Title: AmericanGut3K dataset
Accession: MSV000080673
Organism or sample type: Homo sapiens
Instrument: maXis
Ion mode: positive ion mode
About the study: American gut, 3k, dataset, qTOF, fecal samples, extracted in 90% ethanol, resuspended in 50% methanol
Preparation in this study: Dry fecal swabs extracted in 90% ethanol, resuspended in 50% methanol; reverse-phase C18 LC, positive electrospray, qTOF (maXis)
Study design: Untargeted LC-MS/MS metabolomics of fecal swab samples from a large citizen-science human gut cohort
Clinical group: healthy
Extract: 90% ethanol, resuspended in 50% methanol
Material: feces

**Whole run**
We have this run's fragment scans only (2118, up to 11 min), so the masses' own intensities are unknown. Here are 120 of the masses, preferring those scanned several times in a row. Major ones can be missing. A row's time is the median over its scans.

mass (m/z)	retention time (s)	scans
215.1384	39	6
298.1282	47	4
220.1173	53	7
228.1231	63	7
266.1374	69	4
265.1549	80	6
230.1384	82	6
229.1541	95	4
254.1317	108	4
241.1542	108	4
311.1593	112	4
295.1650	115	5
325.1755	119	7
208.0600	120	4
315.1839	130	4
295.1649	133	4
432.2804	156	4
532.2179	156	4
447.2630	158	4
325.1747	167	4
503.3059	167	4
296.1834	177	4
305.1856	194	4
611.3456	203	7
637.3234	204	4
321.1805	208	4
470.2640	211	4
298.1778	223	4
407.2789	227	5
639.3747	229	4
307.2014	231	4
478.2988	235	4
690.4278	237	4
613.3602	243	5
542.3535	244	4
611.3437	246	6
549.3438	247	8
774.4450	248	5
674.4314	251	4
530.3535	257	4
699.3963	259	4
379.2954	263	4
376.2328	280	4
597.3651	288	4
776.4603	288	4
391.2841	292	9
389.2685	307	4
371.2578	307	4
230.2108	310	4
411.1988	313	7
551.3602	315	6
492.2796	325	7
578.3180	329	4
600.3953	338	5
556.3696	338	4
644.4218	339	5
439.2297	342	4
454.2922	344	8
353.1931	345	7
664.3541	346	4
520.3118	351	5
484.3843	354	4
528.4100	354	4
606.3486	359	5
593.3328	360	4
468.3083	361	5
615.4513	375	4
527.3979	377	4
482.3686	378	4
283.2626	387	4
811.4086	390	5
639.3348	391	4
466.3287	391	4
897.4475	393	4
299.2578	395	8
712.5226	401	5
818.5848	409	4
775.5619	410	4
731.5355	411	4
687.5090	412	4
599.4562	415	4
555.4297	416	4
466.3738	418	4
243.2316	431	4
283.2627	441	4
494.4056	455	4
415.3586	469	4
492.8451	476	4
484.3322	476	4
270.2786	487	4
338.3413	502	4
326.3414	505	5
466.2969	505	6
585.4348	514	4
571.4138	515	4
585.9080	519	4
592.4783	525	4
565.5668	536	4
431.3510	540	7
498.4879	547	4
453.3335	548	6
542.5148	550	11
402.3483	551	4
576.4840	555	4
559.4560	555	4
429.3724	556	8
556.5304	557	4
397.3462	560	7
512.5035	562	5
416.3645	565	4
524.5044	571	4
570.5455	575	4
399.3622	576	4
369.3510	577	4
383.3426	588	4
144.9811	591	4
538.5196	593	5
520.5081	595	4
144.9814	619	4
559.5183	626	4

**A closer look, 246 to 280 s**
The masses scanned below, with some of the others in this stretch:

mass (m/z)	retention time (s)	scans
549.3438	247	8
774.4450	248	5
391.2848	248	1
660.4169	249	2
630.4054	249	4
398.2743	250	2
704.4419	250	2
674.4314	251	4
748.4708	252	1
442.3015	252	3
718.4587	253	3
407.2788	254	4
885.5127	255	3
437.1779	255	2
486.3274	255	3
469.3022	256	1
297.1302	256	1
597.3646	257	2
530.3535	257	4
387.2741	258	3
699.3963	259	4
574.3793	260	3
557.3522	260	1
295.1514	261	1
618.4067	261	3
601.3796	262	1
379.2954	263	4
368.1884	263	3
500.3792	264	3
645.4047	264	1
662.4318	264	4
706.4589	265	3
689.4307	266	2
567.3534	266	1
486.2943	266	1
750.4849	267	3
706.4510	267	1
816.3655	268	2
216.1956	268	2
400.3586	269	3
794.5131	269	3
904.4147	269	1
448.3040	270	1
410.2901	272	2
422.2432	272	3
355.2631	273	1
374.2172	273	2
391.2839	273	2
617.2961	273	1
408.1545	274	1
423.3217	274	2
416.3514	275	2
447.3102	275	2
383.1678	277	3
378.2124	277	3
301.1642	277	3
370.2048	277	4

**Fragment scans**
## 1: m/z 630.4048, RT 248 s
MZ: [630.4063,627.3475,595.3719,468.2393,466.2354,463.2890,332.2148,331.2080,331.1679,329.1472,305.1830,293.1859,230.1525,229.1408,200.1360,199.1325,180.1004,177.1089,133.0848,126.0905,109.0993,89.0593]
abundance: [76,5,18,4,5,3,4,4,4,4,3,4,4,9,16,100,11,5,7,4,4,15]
Ion C29H60NO13+, likely [M+NH4]+ of C29H56O13; structure open. This scan alone may not settle the call.
Assigned peaks: 89.0593 C4H9O2+; 133.0848 C6H13O3+; 180.1004 C10H14NO2+; 199.1325 C11H19O3+; 230.1525 C15H20NO+; 630.4063 C29H60NO13+ precursor

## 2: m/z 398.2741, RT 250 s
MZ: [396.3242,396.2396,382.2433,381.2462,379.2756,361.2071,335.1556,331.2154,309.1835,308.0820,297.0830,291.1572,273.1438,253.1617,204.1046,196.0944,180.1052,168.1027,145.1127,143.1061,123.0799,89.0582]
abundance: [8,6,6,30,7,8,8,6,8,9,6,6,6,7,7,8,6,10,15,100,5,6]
Tentative composition C18H40NO8+.
Assigned peaks: 123.0799 C8H11O+; 143.1061 C8H15O2+; 381.2462 C18H37O8+; 382.2433 C17H36NO8+

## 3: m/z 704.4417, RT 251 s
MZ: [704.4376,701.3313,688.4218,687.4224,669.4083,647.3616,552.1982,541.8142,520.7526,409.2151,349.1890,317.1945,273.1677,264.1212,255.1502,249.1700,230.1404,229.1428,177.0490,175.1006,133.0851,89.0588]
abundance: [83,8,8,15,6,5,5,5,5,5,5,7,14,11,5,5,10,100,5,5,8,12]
Ion C32H66NO15+, likely [M+NH4]+ of C32H62O15; structure open. This scan alone may not settle the call.
Candidates for C32H62O15 [M+NH4]+, with the chance of each: O=C(O)CCCCCCCCC(=O)OCCOCCOCCOCCOCCOCCOCCOCCOCCOCCOCCO (in silico): 0.10; O=C(CCCCCCCCC(=O)OCCOCCOCCOCCOCCOCCO)OCCOCCOCCOCCOCCO (in silico): 0.03; not listed: 0.87
Assigned peaks: 89.0588 C4H9O2+; 133.0851 C6H13O3+; 229.1428 C12H21O4+; 249.1700 C12H25O5+; 264.1212 C14H18NO4+; 273.1677 C14H25O5+; 317.1945 C16H29O6+; 704.4376 C32H66NO15+ precursor

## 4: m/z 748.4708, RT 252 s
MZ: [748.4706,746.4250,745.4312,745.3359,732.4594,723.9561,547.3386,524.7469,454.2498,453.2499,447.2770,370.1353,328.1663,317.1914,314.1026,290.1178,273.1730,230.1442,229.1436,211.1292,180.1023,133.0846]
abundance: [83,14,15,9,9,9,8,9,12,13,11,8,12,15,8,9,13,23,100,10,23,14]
Tentative composition C34H70NO16+. This scan alone may not settle the call.

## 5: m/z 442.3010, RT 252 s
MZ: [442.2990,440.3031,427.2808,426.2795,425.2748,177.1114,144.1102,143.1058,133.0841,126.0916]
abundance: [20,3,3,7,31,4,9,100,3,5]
[M+NH4]+ of C20H40O9, probably CCCCCC(=O)OCCOCCOCCOCCOCCOCCOCCO.
Candidates for C20H40O9 [M+NH4]+, with the chance of each: CCCCCC(=O)OCCOCCOCCOCCOCCOCCOCCO: 0.73; not listed: 0.27
Assigned peaks: 143.1058 C8H15O2+; 177.1114 C8H17O4+; 425.2748 C20H41O9+; 442.2990 C20H44NO9+ precursor

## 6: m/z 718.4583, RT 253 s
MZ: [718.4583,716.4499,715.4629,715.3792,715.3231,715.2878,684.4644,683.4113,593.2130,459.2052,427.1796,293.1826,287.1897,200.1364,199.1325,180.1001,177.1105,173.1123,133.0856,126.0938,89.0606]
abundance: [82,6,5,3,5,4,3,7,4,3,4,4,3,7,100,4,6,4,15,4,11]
Tentative composition C33H68NO15+. This scan alone may not settle the call.
Assigned peaks: 133.0856 C6H13O3+; 177.1105 C8H17O4+; 199.1325 C11H19O3+; 718.4583 C33H68NO15+ precursor

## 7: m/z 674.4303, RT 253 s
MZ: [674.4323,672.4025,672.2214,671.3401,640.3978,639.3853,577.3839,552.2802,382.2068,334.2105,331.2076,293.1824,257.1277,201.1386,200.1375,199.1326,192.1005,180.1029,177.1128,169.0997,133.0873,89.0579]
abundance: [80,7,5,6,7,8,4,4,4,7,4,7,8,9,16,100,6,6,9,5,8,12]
Ion C31H64NO14+, likely [M+NH4]+ of C31H60O14; structure open. This scan alone may not settle the call.
Assigned peaks: 169.0997 C13H13+; 192.1005 C11H14NO2+; 199.1326 C11H19O3+; 382.2068 C16H32NO9+; 674.4323 C31H64NO14+ precursor

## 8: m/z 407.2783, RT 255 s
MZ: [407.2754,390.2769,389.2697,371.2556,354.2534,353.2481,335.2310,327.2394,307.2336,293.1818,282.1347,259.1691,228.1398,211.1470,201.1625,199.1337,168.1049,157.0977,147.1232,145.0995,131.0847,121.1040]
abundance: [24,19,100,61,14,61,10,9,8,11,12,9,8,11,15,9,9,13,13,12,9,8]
Ion formula C24H39O5+; adduct and structure open.
Assigned peaks: 131.0847 C10H11+; 145.0995 C11H13+; 201.1625 C15H21+; 211.1470 C16H19+; 259.1691 C17H23O2+; 353.2481 C24H33O2+; 371.2556 C24H35O3+; 390.2769 C24H38O4+•; 407.2754 C24H39O5+ precursor

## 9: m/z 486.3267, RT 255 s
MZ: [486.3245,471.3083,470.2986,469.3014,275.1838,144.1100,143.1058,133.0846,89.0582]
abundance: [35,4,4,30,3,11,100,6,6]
Ion C22H48NO10+, likely [M+NH4]+ of C22H44O10; structure open.
Candidates for C22H44O10 [M+NH4]+, with the chance of each: CCCCCC(=O)OCCOCCOCCOCCOCCOCCOCCOCCO: 0.45; not listed: 0.55
Assigned peaks: 133.0846 C6H13O3+; 143.1058 C8H15O2+; 469.3014 C22H45O10+; 486.3245 C22H48NO10+ precursor

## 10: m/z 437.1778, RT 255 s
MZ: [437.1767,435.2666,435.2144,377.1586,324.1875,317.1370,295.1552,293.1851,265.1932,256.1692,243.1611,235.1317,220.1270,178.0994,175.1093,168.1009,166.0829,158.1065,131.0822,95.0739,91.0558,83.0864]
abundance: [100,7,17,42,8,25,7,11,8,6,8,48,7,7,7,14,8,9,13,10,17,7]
Ion formula C20H30NaO9+; adduct and structure open. This scan alone may not settle the call.

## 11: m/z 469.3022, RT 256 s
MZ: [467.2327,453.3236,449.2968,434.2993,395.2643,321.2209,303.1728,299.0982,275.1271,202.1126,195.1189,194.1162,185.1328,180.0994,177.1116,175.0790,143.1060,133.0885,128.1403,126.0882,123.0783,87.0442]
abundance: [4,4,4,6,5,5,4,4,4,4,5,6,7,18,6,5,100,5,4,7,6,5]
Comes out with scan 9, and the two masses fit one molecule, C22H44O10, as [M+NH4]+ there and [M+H]+ here. That would make the ion C22H45O10+.
Assigned peaks: 87.0442 C4H7O2+; 143.1060 C8H15O2+; 177.1116 C8H17O4+; 395.2643 C19H39O8+

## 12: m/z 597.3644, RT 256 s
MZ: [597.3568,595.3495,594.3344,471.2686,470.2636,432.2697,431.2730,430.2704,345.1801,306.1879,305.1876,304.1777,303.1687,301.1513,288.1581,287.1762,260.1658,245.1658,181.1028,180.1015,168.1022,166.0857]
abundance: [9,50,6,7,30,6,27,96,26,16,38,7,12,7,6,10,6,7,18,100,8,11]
[M+H]+ of C33H48N4O6; best candidate, uncertain: Stercobilinogen, CCC1C(=O)NC(Cc2[nH]c(Cc3[nH]c(CC4NC(=O)C(C)C4CC)c(C)c3CCC(=O)O)c(CCC(=O)O)c2C)C1C.
Candidates for C33H48N4O6 [M+H]+, with the chance of each: Stercobilinogen, CCC1C(=O)NC(Cc2[nH]c(Cc3[nH]c(CC4NC(=O)C(C)C4CC)c(C)c3CCC(=O)O)c(CCC(=O)O)c2C)C1C: 0.70; not listed: 0.30
Assigned peaks: 166.0857 C9H12NO2+; 168.1022 C9H14NO2+; 180.1015 C10H14NO2+; 288.1581 C17H22NO3+; 303.1687 C17H23N2O3+; 304.1777 C20H22N3+; 305.1876 C22H25O+; 345.1801 C19H25N2O4+; 432.2697 C25H38NO5+; 470.2636 C26H36N3O5+

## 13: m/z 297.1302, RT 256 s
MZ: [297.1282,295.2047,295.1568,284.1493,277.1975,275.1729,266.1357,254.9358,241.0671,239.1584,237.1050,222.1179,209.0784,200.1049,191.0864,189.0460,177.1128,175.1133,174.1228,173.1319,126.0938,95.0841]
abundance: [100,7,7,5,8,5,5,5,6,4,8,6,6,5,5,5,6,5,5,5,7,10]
Ion formula C13H22NaO6+; adduct and structure open. This scan alone may not settle the call.

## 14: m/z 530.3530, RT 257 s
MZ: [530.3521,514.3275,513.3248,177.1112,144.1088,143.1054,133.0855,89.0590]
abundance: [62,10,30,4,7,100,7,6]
[M+NH4]+ of C24H48O11, probably CCCCCC(=O)OCCOCCOCCOCCOCCOCCOCCOCCOCCO.
Candidates for C24H48O11 [M+NH4]+, with the chance of each: CCCCCC(=O)OCCOCCOCCOCCOCCOCCOCCOCCOCCO: 0.72; not listed: 0.28
Assigned peaks: 89.0590 C4H9O2+; 133.0855 C6H13O3+; 143.1054 C8H15O2+; 513.3248 C24H49O11+; 530.3521 C24H52NO11+ precursor

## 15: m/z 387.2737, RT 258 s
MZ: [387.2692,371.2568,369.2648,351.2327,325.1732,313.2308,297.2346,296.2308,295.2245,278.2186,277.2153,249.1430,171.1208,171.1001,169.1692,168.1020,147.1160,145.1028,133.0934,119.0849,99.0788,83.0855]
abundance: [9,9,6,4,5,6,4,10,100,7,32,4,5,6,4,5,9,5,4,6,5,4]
Tentatively the lipid MG 18:2;O2 (C21H38O6, [M+H]+).
Assigned peaks: 83.0855 C6H11+; 119.0849 C9H11+; 147.1160 C11H15+; 171.1001 C9H15O3+; 277.2153 C18H29O2+; 295.2245 C18H31O3+; 387.2692 C21H39O6+ precursor

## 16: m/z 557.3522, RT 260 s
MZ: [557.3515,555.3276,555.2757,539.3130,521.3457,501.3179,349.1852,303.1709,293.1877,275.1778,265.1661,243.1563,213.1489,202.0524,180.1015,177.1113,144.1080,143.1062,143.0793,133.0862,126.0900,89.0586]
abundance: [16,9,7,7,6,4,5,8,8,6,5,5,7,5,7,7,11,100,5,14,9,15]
Tentative composition C26H53O12+.
Assigned peaks: 89.0586 C4H9O2+; 133.0862 C6H13O3+; 143.1062 C8H15O2+; 177.1113 C8H17O4+; 275.1778 C21H23+; 293.1877 C21H25O+; 557.3515 C26H53O12+ precursor

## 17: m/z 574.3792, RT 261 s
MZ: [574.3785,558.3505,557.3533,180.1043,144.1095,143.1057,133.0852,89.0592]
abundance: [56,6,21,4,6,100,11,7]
[M+NH4]+ of C26H52O12; best candidate, uncertain: CCCCCC(=O)OCCOCCOCCOCCOCCOCCOCCOCCOCCOCCO.
Candidates for C26H52O12 [M+NH4]+, with the chance of each: CCCCCC(=O)OCCOCCOCCOCCOCCOCCOCCOCCOCCOCCO: 0.69; CCC(C)(C)C(=O)OCCOCCOCCOCCOCCOCCOCCOCCOCCOCCO: 0.04; not listed: 0.27
Assigned peaks: 89.0592 C4H9O2+; 133.0852 C6H13O3+; 143.1057 C8H15O2+; 557.3533 C26H53O12+; 574.3785 C26H56NO12+ precursor

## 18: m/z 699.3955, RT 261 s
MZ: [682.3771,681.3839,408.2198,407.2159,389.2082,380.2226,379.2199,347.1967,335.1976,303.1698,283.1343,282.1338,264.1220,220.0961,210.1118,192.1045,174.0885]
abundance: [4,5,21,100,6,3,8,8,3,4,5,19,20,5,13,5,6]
Ranked ion formulas (unconfirmed): C37H55N4O9+ 0.13.

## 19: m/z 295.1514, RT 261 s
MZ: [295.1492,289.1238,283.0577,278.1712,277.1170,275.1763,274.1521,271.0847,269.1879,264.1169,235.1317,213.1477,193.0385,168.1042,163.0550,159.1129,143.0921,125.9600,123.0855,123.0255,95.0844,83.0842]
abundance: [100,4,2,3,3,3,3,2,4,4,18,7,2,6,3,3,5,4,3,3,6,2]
Tentative composition C14H24NaO5+.

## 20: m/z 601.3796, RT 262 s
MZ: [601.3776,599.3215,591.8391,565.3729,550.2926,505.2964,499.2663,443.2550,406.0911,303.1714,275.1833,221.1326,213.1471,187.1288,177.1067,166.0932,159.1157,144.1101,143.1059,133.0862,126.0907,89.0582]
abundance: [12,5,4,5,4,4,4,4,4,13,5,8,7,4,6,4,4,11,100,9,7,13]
Tentative composition C28H57O13+.
Assigned peaks: 133.0862 C6H13O3+; 143.1059 C8H15O2+; 159.1157 C12H15+; 213.1471 C12H21O3+; 221.1326 C17H17+; 275.1833 C14H27O5+; 303.1714 C22H23O+; 601.3776 C28H57O13+ precursor

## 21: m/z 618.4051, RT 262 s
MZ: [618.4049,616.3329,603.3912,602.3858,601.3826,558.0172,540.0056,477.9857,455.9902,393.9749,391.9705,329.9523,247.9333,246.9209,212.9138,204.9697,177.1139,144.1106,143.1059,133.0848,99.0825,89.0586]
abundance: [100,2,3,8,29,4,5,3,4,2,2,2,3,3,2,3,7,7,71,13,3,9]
Ion C28H60NO13+, likely [M+NH4]+ of C28H56O13; structure open.
Candidates for C28H56O13 [M+NH4]+, with the chance of each: CCCCCC(=O)OCCOCCOCCOCCOCCOCCOCCOCCOCCOCCOCCO: 0.50; CCC(C)(C)C(=O)OCCOCCOCCOCCOCCOCCOCCOCCOCCOCCOCCO: 0.10; not listed: 0.40
Assigned peaks: 89.0586 C4H9O2+; 133.0848 C6H13O3+; 143.1059 C8H15O2+; 618.4049 C28H60NO13+ precursor

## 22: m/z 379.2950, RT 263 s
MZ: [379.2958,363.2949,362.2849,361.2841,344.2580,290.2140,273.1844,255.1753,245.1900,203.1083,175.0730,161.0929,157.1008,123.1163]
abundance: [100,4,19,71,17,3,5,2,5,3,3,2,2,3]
Tentative composition C22H39N2O3+. This scan alone may not settle the call.
Assigned peaks: 123.1163 C9H15+; 245.1900 C17H25O+; 344.2580 C22H34NO2+; 361.2841 C22H37N2O2+; 379.2958 C22H39N2O3+ precursor

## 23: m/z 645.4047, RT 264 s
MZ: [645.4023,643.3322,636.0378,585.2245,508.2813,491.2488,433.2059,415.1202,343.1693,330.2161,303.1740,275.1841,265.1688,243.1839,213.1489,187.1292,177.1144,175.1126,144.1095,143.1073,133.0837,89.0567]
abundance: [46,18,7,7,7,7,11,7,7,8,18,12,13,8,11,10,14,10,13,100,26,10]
Ion formula C30H61O14+; adduct and structure open.

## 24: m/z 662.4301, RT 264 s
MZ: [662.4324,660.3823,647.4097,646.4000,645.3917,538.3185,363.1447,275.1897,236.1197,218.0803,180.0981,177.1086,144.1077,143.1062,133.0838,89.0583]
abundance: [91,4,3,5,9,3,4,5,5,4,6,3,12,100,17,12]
Tentative composition C30H64NO14+.
Assigned peaks: 89.0583 C4H9O2+; 143.1062 C8H15O2+; 646.4000 C29H60NO14+; 662.4324 C30H64NO14+ precursor

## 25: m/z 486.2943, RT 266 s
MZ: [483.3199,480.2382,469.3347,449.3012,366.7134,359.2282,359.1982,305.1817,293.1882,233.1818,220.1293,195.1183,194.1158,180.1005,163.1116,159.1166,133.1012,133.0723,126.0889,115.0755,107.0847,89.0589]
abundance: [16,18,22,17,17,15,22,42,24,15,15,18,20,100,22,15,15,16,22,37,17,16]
By mass alone: 163.1116 C11H15O+, 159.1166 C12H15+, 133.1012 C10H13+, 115.0755 C6H11O2+, 107.0847 C8H11+, 89.0589 C4H9O2+.

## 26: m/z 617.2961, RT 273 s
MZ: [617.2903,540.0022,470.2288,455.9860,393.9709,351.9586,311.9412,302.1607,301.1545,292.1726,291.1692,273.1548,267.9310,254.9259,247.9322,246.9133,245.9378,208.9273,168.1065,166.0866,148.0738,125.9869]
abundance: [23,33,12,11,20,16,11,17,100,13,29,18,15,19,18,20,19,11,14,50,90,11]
Tentative composition C34H41N4O7+.

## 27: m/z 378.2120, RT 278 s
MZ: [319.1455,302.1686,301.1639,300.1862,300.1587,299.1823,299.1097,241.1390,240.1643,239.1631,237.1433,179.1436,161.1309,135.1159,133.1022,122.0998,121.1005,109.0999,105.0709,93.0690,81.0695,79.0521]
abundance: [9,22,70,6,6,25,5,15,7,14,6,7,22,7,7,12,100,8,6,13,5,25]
Ion C17H32NO8+, likely [M+NH4]+ of C17H28O8; structure open. Likely class: Carboxylic acids and derivatives.
Candidates for C17H28O8 [M+NH4]+, with the chance of each: [5-acetyloxy-3,3-bis(2-acetyloxyethyl)pentyl] acetate, CC(=O)OCCC(CCOC(C)=O)(CCOC(C)=O)CCOC(C)=O: 0.14; 4,6,8-triacetyloxynonan-2-yl acetate, CC(=O)OC(C)CC(CC(CC(C)OC(C)=O)OC(C)=O)OC(C)=O: 0.11; [(2R,3R,4R,5S)-3,4,5-triacetyloxynonan-2-yl] acetate, CCCCC(OC(C)=O)C(OC(C)=O)C(OC(C)=O)C(C)OC(C)=O: 0.06; CC(=O)OCC(CCCCCC(COC(C)=O)OC(C)=O)OC(C)=O (in silico): 0.03; not listed: 0.66
Assigned peaks: 81.0695 C6H9+; 93.0690 C7H9+; 109.0999 C8H13+; 121.1005 C9H13+; 135.1159 C10H15+; 161.1309 C12H17+; 239.1631 C14H23O3+; 299.1823 C16H27O5+; 301.1639 C15H25O6+

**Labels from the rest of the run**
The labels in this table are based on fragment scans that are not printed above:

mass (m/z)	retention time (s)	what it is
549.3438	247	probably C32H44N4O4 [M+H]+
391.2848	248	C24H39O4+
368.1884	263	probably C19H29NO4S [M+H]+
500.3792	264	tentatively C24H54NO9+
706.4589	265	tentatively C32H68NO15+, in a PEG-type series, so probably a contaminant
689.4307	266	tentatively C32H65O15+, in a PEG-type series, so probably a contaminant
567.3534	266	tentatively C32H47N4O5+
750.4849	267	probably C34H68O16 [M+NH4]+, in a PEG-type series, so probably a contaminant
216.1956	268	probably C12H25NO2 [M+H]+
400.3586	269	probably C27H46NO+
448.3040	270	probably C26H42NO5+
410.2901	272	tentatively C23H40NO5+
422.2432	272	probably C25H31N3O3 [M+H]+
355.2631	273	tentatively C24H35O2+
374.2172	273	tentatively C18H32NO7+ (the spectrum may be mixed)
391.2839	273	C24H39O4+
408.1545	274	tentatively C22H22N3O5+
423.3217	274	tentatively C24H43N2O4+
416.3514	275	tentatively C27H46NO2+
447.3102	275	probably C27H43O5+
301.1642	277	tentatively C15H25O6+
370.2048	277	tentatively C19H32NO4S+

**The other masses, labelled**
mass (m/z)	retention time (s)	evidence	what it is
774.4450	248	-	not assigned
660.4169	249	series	likely an ethoxylated polymer, in a series with steps of C2H4O
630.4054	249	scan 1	probably C29H56O13 [M+NH4]+, in a PEG-type series, so probably a contaminant
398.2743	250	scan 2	tentatively C18H40NO8+, in a PEG-type series, so probably a contaminant
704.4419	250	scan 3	probably C32H62O15 [M+NH4]+, in a PEG-type series, so probably a contaminant
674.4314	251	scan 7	probably C31H60O14 [M+NH4]+, in a PEG-type series, so probably a contaminant
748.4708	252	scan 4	tentatively C34H70NO16+, in a PEG-type series, so probably a contaminant
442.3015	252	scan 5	likely CCCCCC(=O)OCCOCCOCCOCCOCCOCCOCCO, C20H40O9 [M+NH4]+, usually a lab contaminant
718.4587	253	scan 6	tentatively C33H68NO15+, in a PEG-type series, so probably a contaminant
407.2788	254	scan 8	C24H39O5+
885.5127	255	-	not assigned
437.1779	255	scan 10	probably C20H30NaO9+
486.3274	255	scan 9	probably C22H44O10 [M+NH4]+, in a PEG-type series, so probably a contaminant
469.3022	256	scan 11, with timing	probably [M+H]+ of the molecule that gives 486.3274 (C22H44O10), in a PEG-type series, so probably a contaminant
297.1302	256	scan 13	probably C13H22NaO6+
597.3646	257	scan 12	tentatively Stercobilinogen, C33H48N4O6 [M+H]+
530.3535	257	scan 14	likely CCCCCC(=O)OCCOCCOCCOCCOCCOCCOCCOCCOCCO, C24H48O11 [M+NH4]+, usually a lab contaminant
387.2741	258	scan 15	tentatively MG 18:2;O2, C21H38O6 [M+H]+
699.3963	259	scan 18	not assigned
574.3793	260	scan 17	tentatively CCCCCC(=O)OCCOCCOCCOCCOCCOCCOCCOCCOCCOCCO, C26H52O12 [M+NH4]+, usually a lab contaminant
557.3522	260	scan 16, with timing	probably [M+H]+ of the molecule that gives 574.3793 (tentatively CCCCCC(=O)OCCOCCOCCOCCOCCOCCOCCOCCOCCOCCO), usually a lab contaminant
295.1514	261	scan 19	tentatively C14H24NaO5+
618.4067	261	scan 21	probably C28H56O13 [M+NH4]+, in a PEG-type series, so probably a contaminant
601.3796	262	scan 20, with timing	probably [M+H]+ of the molecule that gives 618.4067 (C28H56O13), in a PEG-type series, so probably a contaminant
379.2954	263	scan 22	tentatively C22H39N2O3+
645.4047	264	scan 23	probably C30H61O14+, in a PEG-type series, so probably a contaminant
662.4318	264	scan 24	tentatively C30H64NO14+, in a PEG-type series, so probably a contaminant
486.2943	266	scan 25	not assigned
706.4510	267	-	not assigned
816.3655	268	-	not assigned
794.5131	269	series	likely an ethoxylated polymer, in a series with steps of C2H4O
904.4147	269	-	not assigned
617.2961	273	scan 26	tentatively C34H41N4O7+
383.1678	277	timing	probably [M+Na]+ of the molecule that gives 378.2124 (C17H28O8)
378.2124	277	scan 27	probably C17H28O8 [M+NH4]+

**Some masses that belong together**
- At 255 s, 2 masses probably come from one molecule, C22H44O10, in a PEG-type series, so probably a contaminant: 486.3274 [M+NH4]+ and 469.3022 [M+H]+.
- At 260 s, 2 masses probably come from one molecule, tentatively CCCCCC(=O)OCCOCCOCCOCCOCCOCCOCCOCCOCCOCCO (C26H52O12), usually a lab contaminant: 574.3793 [M+NH4]+ and 557.3522 [M+H]+.
- At 261 s, 2 masses probably come from one molecule, C28H56O13, in a PEG-type series, so probably a contaminant: 618.4067 [M+NH4]+ and 601.3796 [M+H]+.
- At 277 s, 2 masses probably come from one molecule, C17H28O8: 378.2124 [M+NH4]+ and 383.1678 [M+Na]+.